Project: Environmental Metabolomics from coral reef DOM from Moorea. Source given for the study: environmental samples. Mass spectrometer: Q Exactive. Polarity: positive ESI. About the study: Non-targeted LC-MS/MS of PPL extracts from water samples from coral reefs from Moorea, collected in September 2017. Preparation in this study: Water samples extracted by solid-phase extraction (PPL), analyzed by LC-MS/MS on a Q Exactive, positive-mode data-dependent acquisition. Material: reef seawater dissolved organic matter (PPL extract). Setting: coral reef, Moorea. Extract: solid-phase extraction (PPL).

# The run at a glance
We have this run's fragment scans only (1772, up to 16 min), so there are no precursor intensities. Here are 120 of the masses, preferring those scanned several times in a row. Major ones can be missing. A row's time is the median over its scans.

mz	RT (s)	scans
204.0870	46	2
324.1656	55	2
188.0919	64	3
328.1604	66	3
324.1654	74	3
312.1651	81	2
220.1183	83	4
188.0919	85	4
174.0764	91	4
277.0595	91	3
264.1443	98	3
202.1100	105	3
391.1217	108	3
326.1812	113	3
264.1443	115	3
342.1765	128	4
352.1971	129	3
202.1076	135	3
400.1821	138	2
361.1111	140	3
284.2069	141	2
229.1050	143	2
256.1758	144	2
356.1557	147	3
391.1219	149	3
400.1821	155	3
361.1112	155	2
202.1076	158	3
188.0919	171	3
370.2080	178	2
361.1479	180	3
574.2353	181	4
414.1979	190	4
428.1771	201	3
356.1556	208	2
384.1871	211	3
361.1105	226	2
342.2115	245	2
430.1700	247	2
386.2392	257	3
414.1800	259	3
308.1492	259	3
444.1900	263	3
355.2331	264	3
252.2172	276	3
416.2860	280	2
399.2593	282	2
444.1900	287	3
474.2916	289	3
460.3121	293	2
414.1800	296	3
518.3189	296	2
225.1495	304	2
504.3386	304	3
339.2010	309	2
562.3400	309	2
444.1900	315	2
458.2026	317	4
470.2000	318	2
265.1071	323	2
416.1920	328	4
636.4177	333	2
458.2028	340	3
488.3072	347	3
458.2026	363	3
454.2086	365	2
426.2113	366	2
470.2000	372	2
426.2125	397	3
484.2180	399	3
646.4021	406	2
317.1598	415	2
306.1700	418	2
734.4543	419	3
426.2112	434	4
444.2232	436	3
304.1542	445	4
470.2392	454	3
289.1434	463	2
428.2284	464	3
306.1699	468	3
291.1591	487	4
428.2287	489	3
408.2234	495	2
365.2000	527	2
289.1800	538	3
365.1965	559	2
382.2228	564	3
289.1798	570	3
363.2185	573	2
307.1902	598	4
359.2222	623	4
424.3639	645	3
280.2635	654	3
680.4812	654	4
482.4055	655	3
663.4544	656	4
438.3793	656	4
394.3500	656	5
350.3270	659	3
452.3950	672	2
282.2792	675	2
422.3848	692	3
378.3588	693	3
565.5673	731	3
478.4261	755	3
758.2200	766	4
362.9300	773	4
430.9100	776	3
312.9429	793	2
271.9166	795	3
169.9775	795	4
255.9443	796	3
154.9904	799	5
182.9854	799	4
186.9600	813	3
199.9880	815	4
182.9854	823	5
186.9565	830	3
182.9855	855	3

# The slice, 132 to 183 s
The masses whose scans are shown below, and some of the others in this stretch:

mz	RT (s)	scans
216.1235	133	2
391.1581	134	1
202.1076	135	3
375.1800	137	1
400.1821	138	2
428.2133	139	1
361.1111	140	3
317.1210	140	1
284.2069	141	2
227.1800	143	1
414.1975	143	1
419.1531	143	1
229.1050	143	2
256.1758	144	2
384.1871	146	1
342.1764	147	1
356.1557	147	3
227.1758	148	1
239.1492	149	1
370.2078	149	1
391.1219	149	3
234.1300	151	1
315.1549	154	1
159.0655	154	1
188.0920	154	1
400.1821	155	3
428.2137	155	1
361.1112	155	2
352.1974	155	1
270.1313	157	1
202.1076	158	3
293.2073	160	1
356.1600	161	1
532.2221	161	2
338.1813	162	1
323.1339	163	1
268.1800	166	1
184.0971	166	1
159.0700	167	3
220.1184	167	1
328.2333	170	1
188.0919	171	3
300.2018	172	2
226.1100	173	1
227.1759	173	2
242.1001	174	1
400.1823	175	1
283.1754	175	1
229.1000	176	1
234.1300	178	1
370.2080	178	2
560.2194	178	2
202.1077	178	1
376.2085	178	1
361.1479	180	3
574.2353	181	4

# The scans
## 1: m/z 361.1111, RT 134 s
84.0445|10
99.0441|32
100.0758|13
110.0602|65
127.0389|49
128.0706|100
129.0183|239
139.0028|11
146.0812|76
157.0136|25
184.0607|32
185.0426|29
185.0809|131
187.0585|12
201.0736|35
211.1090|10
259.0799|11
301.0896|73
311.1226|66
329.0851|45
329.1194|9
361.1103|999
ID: Tentative composition C13H22NaO10+. Another ion of the same compound would help confirm this. (p = 0.67).
Peak assignments: 361.1103 precursor | 329.0851 C12H18NaO9+ (loss of CH4O) | 301.0896 C11H18NaO8+ (loss of C2H4O2) | 259.0799 C9H16NaO7+ (loss of C4H6O3) | 201.0736 C7H14NaO5+ (loss of C6H8O5) | 187.0585 C6H12NaO5+ (loss of C7H10O5) | 185.0809 C9H13O4+ (loss of C4H9NaO6) | 185.0426 C6H10NaO5+ (loss of C7H12O5) | 157.0136 C6H5O5+ | 129.0183 C5H5O4+ | 127.0389 C6H7O3+ | 99.0441 C5H7O2+

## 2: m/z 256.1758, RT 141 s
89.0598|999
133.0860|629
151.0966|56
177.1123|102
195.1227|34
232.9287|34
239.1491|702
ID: C10H22O6, seen as [M+NH4]+; assigned to pentaethylene glycol, OCCOCCOCCOCCOCCO. (p = 0.91).
Peak assignments: 239.1491 C10H23O6+ (loss of NH3) | 177.1123 C8H17O4+ (*CCOCCOCCOCCO) | 151.0966 C6H15O4+ (*OCCOCCOCCO) | 133.0860 C6H13O3+ (*CCOCCOCCO) | 89.0598 C4H9O2+ (*CCOCCO)
Ranked candidates for C10H22O6 [M+NH4]+: 0.91 pentaethylene glycol, OCCOCCOCCOCCOCCO | 0.09 none of these

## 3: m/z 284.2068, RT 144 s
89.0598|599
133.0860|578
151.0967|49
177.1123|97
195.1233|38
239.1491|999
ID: [M+NH4]+ of C12H26O6; best candidate, uncertain: 3,6,9,12,15-Pentaoxaheptadecan-1-ol, CCOCCOCCOCCOCCOCCO. (p = 0.55). Likely class: Organooxygen compounds.
Peak assignments: 239.1491 C10H23O6+ (loss of C2H7N) | 151.0967 C6H15O4+ (loss of C6H15NO2) | 133.0860 C6H13O3+ | 89.0598 C4H9O2+
Ranked candidates for C12H26O6 [M+NH4]+: 0.55 3,6,9,12,15-Pentaoxaheptadecan-1-ol, CCOCCOCCOCCOCCOCCO | 0.45 none of these

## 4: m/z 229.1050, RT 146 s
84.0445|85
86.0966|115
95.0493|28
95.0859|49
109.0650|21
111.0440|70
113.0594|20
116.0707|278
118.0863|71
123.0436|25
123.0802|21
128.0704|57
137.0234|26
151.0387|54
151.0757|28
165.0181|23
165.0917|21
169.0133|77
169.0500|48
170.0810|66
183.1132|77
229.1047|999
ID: Fragments with one fitting formula: 118.0863 C5H12NO2+, 111.0440 C6H7O2+, 86.0966 C5H12N+, 84.0445 C4H6NO+. Often a marker: 86.0966 (leucine or isoleucine immonium), 84.0445 (glutamate or glutamine fragment); isomers are possible.

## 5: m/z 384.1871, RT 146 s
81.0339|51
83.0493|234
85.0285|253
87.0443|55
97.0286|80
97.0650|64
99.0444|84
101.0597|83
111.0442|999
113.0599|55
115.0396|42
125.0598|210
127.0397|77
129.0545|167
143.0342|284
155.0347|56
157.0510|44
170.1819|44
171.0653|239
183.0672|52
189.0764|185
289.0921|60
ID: C15H30NO10+; most likely C15H26O10 as [M+NH4]+. No structure assigned. A better scan would help confirm this. (p = 0.76).
Peak assignments: 289.0921 C12H17O8+ | 189.0764 C8H13O5+ (loss of C7H17NO5) | 171.0653 C8H11O4+ | 155.0347 C7H7O4+ | 143.0342 C6H7O4+ | 129.0545 C6H9O3+ | 127.0397 C6H7O3+ | 125.0598 C7H9O2+ | 115.0396 C5H7O3+ | 113.0599 C6H9O2+ | 111.0442 C6H7O2+ | 101.0597 C5H9O2+ | 99.0444 C5H7O2+ | 97.0650 C6H9O+ | 97.0286 C5H5O2+ | 87.0443 C4H7O2+ | 85.0285 C4H5O2+ | 83.0493 C5H7O+ | 81.0339 C5H5O+

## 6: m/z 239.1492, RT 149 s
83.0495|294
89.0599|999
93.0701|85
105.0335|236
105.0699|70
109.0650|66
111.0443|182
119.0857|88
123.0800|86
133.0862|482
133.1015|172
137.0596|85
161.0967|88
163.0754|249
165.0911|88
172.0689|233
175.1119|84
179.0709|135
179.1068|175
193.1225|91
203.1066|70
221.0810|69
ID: Appears at about the same time as scan 2, and the two masses fit one molecule, C10H22O6, as [M+NH4]+ there and [M+H]+ here. [M+H]+ of C10H22O6; a weak lead is pentaethylene glycol, OCCOCCOCCOCCOCCO or something close to it. (p = 0.57).
Peak assignments: 137.0596 C8H9O2+ | 133.0862 C6H13O3+ (loss of C4H10O3) | 123.0800 C8H11O+ | 119.0857 C9H11+ | 111.0443 C6H7O2+ | 109.0650 C7H9O+ | 105.0699 C8H9+ | 105.0335 C7H5O+ | 93.0701 C7H9+ | 89.0599 C4H9O2+ (loss of C6H14O4) | 83.0495 C5H7O+
Ranked candidates for C10H22O6 [M+H]+: 0.43 pentaethylene glycol, OCCOCCOCCOCCOCCO | 0.57 none of these

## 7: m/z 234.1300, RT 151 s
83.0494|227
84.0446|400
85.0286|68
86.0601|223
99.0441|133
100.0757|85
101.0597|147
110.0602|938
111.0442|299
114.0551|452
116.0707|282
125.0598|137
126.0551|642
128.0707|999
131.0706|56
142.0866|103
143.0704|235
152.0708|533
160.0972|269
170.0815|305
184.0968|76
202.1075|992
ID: Unknown.

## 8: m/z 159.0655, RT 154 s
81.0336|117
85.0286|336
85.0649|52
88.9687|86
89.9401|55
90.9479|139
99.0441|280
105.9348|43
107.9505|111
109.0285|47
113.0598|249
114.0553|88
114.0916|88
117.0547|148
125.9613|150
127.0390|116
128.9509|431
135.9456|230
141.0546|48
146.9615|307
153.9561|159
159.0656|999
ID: C7H11O4+; most likely C7H10O4 as [M+H]+. No structure assigned.

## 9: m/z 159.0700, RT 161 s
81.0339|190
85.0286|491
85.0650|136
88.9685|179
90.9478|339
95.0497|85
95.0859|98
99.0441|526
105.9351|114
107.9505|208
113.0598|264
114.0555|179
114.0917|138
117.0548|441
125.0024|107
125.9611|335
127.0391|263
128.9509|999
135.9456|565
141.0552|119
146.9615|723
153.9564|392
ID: Reads as inorganic or metal-containing ion. A better scan would help confirm this. (p = 0.78)

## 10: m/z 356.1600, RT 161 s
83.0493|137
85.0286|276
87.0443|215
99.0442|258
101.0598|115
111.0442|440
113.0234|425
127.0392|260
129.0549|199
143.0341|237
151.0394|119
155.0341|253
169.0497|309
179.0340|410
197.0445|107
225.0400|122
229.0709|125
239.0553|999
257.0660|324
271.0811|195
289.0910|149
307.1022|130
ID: Fragments with one fitting formula: 169.0497 C8H9O4+, 155.0341 C7H7O4+, 143.0341 C6H7O4+, 129.0549 C6H9O3+, 127.0392 C6H7O3+, 113.0234 C5H5O3+, 111.0442 C6H7O2+, 101.0598 C5H9O2+, 99.0442 C5H7O2+, 87.0443 C4H7O2+, 85.0286 C4H5O2+, 83.0493 C5H7O+.

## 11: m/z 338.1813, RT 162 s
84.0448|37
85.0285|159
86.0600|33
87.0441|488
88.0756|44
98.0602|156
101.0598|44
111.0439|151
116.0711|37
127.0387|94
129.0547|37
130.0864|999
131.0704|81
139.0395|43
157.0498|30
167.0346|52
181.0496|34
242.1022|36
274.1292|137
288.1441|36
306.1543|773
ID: C14H28NO8+; most likely C14H27NO8 as [M+H]+. No structure assigned. A better scan would help confirm this. (p = 0.82).
Peak assignments: 306.1543 C13H24NO7+ (loss of CH4O) | 274.1292 C12H20NO6+ | 167.0346 C8H7O4+ | 139.0395 C7H7O3+ | 131.0704 C6H11O3+ | 130.0864 C6H12NO2+ | 127.0387 C6H7O3+ | 111.0439 C6H7O2+ | 101.0598 C5H9O2+ | 98.0602 C5H8NO+ | 88.0756 C4H10NO+ | 87.0441 C4H7O2+ | 85.0285 C4H5O2+

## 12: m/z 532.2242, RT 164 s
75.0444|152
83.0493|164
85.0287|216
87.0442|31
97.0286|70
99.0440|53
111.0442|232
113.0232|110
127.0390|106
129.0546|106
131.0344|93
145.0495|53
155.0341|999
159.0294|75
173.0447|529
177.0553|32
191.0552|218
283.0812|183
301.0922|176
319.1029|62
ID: C20H38NO15+; most likely C20H34O15 as [M+NH4]+. No structure assigned. (p = 1.00).
Peak assignments: 283.0812 C13H15O7+ | 191.0552 C7H11O6+ | 173.0447 C7H9O5+ | 159.0294 C6H7O5+ | 155.0341 C7H7O4+ | 145.0495 C6H9O4+ | 131.0344 C5H7O4+ | 129.0546 C6H9O3+ | 127.0390 C6H7O3+ | 113.0232 C5H5O3+ | 111.0442 C6H7O2+ | 99.0440 C5H7O2+ | 97.0286 C5H5O2+ | 85.0287 C4H5O2+ | 83.0493 C5H7O+ | 75.0444 C3H7O2+

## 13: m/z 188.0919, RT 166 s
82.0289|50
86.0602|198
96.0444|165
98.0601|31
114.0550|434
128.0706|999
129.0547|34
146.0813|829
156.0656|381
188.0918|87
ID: Ion formula C8H14NO4+; adduct and structure open. (p = 1.00).
Peak assignments: 188.0918 precursor | 156.0656 C7H10NO3+ (loss of CH4O) | 146.0813 C6H12NO3+ (loss of C2H2O) | 128.0706 C6H10NO2+ (loss of C2H4O2) | 114.0550 C5H8NO2+ (loss of C3H6O2) | 96.0444 C5H6NO+ (loss of C3H8O3) | 86.0602 C4H8NO+ (loss of C4H6O3) | 82.0289 C4H4NO+ (loss of C4H10O3)

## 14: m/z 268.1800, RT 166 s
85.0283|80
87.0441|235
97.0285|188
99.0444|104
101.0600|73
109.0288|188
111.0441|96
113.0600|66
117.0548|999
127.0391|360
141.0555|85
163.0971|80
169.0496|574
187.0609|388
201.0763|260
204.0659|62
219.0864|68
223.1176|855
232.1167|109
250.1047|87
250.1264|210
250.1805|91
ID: Unknown.

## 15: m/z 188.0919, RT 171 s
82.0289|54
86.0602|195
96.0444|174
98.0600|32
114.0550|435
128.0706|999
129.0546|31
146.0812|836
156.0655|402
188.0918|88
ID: Ion formula C8H14NO4+; adduct and structure open. (p = 1.00).
Peak assignments: 188.0918 precursor | 156.0655 C7H10NO3+ (loss of CH4O) | 146.0812 C6H12NO3+ (loss of C2H2O) | 128.0706 C6H10NO2+ (loss of C2H4O2) | 114.0550 C5H8NO2+ (loss of C3H6O2) | 96.0444 C5H6NO+ (loss of C3H8O3) | 86.0602 C4H8NO+ (loss of C4H6O3) | 82.0289 C4H4NO+ (loss of C4H10O3)

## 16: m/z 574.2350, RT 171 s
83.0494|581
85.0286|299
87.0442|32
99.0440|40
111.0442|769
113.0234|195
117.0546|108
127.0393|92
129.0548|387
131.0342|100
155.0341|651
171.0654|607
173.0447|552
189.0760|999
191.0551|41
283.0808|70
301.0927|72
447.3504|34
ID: C22H40NO16+; most likely C22H36O16 as [M+NH4]+. No structure assigned. (p = 0.99). Likely class: Organooxygen compounds.
Peak assignments: 301.0927 C13H17O8+ | 283.0808 C13H15O7+ | 191.0551 C7H11O6+ | 189.0760 C8H13O5+ | 173.0447 C7H9O5+ | 171.0654 C8H11O4+ | 155.0341 C7H7O4+ | 131.0342 C5H7O4+ | 129.0548 C6H9O3+ | 127.0393 C6H7O3+ | 117.0546 C5H9O3+ | 113.0234 C5H5O3+ | 111.0442 C6H7O2+ | 85.0286 C4H5O2+ | 83.0494 C5H7O+

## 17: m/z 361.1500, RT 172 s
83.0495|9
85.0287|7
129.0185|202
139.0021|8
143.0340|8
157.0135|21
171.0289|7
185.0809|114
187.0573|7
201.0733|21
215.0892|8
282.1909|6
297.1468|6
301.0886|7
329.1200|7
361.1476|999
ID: C16H25O9+ fits the precursor's mass; [M+H]+ of C16H24O9. Structure not assigned.
Peak assignments: 361.1476 precursor | 185.0809 C9H13O4+ (loss of C7H12O5) | 157.0135 C6H5O5+ | 143.0340 C6H7O4+ | 129.0185 C5H5O4+ | 83.0495 C5H7O+

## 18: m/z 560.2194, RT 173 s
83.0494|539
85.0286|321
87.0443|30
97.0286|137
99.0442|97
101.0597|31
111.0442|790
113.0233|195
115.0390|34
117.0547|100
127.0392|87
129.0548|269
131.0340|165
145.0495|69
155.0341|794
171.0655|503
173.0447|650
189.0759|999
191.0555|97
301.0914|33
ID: C21H38NO16+; most likely C21H34O16 as [M+NH4]+. No structure assigned. (p = 1.00). Likely class: Organooxygen compounds.
Peak assignments: 191.0555 C7H11O6+ | 189.0759 C8H13O5+ | 173.0447 C7H9O5+ | 171.0655 C8H11O4+ | 155.0341 C7H7O4+ | 145.0495 C6H9O4+ | 131.0340 C5H7O4+ | 129.0548 C6H9O3+ | 127.0392 C6H7O3+ | 117.0547 C5H9O3+ | 113.0233 C5H5O3+ | 111.0442 C6H7O2+ | 99.0442 C5H7O2+ | 97.0286 C5H5O2+ | 85.0286 C4H5O2+ | 83.0494 C5H7O+

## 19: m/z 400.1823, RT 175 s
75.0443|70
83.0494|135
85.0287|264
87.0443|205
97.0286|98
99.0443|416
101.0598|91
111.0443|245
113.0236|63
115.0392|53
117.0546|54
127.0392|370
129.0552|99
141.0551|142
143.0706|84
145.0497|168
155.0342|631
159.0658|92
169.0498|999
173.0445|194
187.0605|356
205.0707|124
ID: C15H30NO11+; most likely C15H26O11 as [M+NH4]+. No structure assigned. (p = 0.96). Likely class: Organooxygen compounds.
Peak assignments: 205.0707 C8H13O6+ (loss of C7H17NO5) | 187.0605 C8H11O5+ | 173.0445 C7H9O5+ | 169.0498 C8H9O4+ | 159.0658 C7H11O4+ | 155.0342 C7H7O4+ | 145.0497 C6H9O4+ | 143.0706 C7H11O3+ | 141.0551 C7H9O3+ | 129.0552 C6H9O3+ | 127.0392 C6H7O3+ | 117.0546 C5H9O3+ | 115.0392 C5H7O3+ | 113.0236 C5H5O3+ | 111.0443 C6H7O2+ | 101.0598 C5H9O2+ | 99.0443 C5H7O2+ | 97.0286 C5H5O2+ | 87.0443 C4H7O2+ | 85.0287 C4H5O2+ | 83.0494 C5H7O+ | 75.0443 C3H7O2+

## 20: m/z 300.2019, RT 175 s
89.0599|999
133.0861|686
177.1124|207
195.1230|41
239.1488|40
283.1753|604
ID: C12H26O7, seen as [M+NH4]+; assigned to Hexaethylene glycol, OCCOCCOCCOCCOCCOCCO. (p = 0.95). Likely class: Organooxygen compounds.
Peak assignments: 283.1753 C12H27O7+ (loss of NH3) | 239.1488 C10H23O6+ (*OCCOCCOCCOCCOCCO) | 195.1230 C8H19O5+ (*OCCOCCOCCOCCO) | 133.0861 C6H13O3+ (*CCOCCOCCO) | 89.0599 C4H9O2+ (*CCOCCO)
Ranked candidates for C12H26O7 [M+NH4]+: 0.95 Hexaethylene glycol, OCCOCCOCCOCCOCCOCCO | 0.05 none of these

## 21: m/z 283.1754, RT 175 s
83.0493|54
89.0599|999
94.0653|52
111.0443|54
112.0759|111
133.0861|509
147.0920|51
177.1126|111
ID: Appears at about the same time as scan 20, and together they fit one molecule, C12H26O7, as [M+NH4]+ there and [M+H]+ here. Likely Hexaethylene glycol, OCCOCCOCCOCCOCCOCCO (C12H26O7, [M+H]+). (p = 0.80). Likely class: Organooxygen compounds.
Peak assignments: 177.1126 C8H17O4+ (*CCOCCOCCOCCO) | 133.0861 C6H13O3+ (*CCOCCOCCO) | 111.0443 C6H7O2+ | 89.0599 C4H9O2+ (*CCOCCO) | 83.0493 C5H7O+
Ranked candidates for C12H26O7 [M+H]+: 0.80 Hexaethylene glycol, OCCOCCOCCOCCOCCOCCO | 0.20 none of these

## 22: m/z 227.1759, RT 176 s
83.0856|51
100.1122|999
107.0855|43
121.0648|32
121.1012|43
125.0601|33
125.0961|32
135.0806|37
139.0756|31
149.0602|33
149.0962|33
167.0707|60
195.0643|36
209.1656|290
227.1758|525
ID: Ion formula C12H23N2O2+; adduct and structure open. (p = 1.00).
Peak assignments: 227.1758 precursor | 209.1656 C12H21N2O+ (loss of H2O) | 121.1012 C9H13+ (loss of C3H10N2O2) | 107.0855 C8H11+ (loss of C4H12N2O2) | 100.1122 C6H14N+ (loss of C6H9NO2) | 83.0856 C6H11+ (loss of C6H12N2O2)

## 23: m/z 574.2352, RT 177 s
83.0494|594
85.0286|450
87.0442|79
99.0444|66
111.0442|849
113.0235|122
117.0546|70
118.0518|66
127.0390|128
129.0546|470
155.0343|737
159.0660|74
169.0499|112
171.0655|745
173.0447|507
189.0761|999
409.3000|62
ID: C22H40NO16+; most likely C22H36O16 as [M+NH4]+. No structure assigned. (p = 0.99). Likely class: Organooxygen compounds.
Peak assignments: 189.0761 C8H13O5+ | 173.0447 C7H9O5+ | 171.0655 C8H11O4+ | 169.0499 C8H9O4+ | 159.0660 C7H11O4+ | 155.0343 C7H7O4+ | 129.0546 C6H9O3+ | 127.0390 C6H7O3+ | 117.0546 C5H9O3+ | 113.0235 C5H5O3+ | 111.0442 C6H7O2+ | 99.0444 C5H7O2+ | 87.0442 C4H7O2+ | 85.0286 C4H5O2+ | 83.0494 C5H7O+

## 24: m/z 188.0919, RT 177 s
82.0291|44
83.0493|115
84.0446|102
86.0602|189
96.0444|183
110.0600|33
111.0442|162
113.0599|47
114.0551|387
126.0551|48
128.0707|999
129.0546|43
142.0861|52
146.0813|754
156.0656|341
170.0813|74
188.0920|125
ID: Ion formula C8H14NO4+; adduct and structure open. (p = 1.00). Likely class: Organooxygen compounds.
Peak assignments: 188.0920 precursor | 170.0813 C8H12NO3+ (loss of H2O) | 156.0656 C7H10NO3+ (loss of CH4O) | 146.0813 C6H12NO3+ (loss of C2H2O) | 142.0861 C7H12NO2+ (loss of CH2O2) | 129.0546 C6H9O3+ (loss of C2H5NO) | 128.0707 C6H10NO2+ (loss of C2H4O2) | 126.0551 C6H8NO2+ (loss of C2H6O2) | 114.0551 C5H8NO2+ (loss of C3H6O2) | 113.0599 C6H9O2+ (loss of C2H5NO2) | 111.0442 C6H7O2+ (loss of C2H7NO2) | 96.0444 C5H6NO+ (loss of C3H8O3) | 86.0602 C4H8NO+ (loss of C4H6O3) | 84.0446 C4H6NO+ (loss of C4H8O3) | 83.0493 C5H7O+ (loss of C3H7NO3) | 82.0291 C4H4NO+ (loss of C4H10O3)

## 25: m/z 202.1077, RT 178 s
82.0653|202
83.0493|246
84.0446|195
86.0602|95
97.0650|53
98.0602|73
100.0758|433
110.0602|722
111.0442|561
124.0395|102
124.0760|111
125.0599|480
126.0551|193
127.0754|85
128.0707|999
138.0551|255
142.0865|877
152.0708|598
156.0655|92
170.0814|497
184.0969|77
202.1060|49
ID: Ion formula C9H16NO4+; adduct and structure open. (p = 1.00).
Peak assignments: 202.1060 precursor | 184.0969 C9H14NO3+ (loss of H2O) | 170.0814 C8H12NO3+ (loss of CH4O) | 156.0655 C7H10NO3+ (loss of C2H6O) | 152.0708 C8H10NO2+ | 142.0865 C7H12NO2+ (loss of C2H4O2) | 138.0551 C7H8NO2+ | 128.0707 C6H10NO2+ (loss of C3H6O2) | 127.0754 C7H11O2+ (loss of C2H5NO2) | 126.0551 C6H8NO2+ (loss of C3H8O2) | 125.0599 C7H9O2+ (loss of C2H7NO2) | 124.0760 C7H10NO+ (loss of C2H6O3) | 124.0395 C6H6NO2+ | 111.0442 C6H7O2+ (loss of C3H9NO2) | 110.0602 C6H8NO+ (loss of C3H8O3) | 100.0758 C5H10NO+ (loss of C4H6O3) | 98.0602 C5H8NO+ (loss of C4H8O3) | 97.0650 C6H9O+ (loss of C3H7NO3) | 86.0602 C4H8NO+ (loss of C5H8O3) | 84.0446 C4H6NO+ (loss of C5H10O3) | 83.0493 C5H7O+ (loss of C4H9NO3) | 82.0653 C5H8N+ (loss of C4H8O4)

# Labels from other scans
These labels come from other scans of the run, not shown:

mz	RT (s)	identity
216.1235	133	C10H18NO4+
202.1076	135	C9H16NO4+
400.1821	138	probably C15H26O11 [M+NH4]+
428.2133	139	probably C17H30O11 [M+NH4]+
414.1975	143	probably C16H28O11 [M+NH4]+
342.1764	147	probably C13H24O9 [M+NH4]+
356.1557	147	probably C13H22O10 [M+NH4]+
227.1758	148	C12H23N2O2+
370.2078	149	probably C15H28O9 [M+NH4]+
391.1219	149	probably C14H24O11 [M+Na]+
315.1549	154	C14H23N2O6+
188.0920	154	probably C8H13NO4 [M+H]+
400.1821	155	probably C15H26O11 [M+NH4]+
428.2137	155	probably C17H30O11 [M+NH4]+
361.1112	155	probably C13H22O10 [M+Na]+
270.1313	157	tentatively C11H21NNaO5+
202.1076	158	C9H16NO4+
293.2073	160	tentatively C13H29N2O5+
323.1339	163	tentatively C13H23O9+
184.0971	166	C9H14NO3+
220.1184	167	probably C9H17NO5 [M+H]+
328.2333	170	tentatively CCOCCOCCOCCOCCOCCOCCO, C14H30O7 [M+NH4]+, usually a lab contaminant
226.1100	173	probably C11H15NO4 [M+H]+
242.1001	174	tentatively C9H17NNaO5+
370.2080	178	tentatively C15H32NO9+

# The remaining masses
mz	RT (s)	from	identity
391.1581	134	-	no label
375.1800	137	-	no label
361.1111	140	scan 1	tentatively C13H22NaO10+
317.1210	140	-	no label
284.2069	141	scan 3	tentatively 3,6,9,12,15-Pentaoxaheptadecan-1-ol, C12H26O6 [M+NH4]+, usually a lab contaminant
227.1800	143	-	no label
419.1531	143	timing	probably [M+Na]+ of the molecule that gives 414.1975 (C16H28O11)
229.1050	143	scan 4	no label
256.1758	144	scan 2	pentaethylene glycol, C10H22O6 [M+NH4]+, usually a lab contaminant
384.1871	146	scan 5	probably C15H26O10 [M+NH4]+
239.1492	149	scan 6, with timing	probably [M+H]+ of the molecule that gives 256.1758 (pentaethylene glycol), usually a lab contaminant
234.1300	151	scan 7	no label
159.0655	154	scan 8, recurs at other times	probably C7H10O4 [M+H]+ (perhaps background, or a peak's tail)
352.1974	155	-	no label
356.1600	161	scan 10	no label
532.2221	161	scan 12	probably C20H34O15 [M+NH4]+
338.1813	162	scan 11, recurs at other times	probably C14H27NO8 [M+H]+ (perhaps background, or a peak's tail)
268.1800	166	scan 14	no label
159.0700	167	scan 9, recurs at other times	probably an inorganic or metal-containing ion (perhaps background, or a peak's tail)
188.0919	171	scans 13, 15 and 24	C8H14NO4+
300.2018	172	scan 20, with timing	probably [M+NH4]+ of the molecule that gives 283.1754 (likely Hexaethylene glycol), usually a lab contaminant
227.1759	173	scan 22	C12H23N2O2+
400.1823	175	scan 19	probably C15H26O11 [M+NH4]+
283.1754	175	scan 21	likely Hexaethylene glycol, C12H26O7 [M+H]+, usually a lab contaminant
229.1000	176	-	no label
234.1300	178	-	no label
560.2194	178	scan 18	probably C21H34O16 [M+NH4]+
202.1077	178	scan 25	C9H16NO4+
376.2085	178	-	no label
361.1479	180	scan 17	probably C16H24O9 [M+H]+
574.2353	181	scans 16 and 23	probably C22H36O16 [M+NH4]+

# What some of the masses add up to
- At 143 s, 2 masses probably come from one molecule, C16H28O11: 414.1975 [M+NH4]+ and 419.1531 [M+Na]+.
- At 144 s, 2 masses probably come from one molecule, pentaethylene glycol (C10H22O6), usually a lab contaminant: 256.1758 [M+NH4]+ and 239.1492 [M+H]+.
- At 175 s, 2 masses probably come from one molecule, likely Hexaethylene glycol (C12H26O7), usually a lab contaminant: 283.1754 [M+H]+ and 300.2018 [M+NH4]+.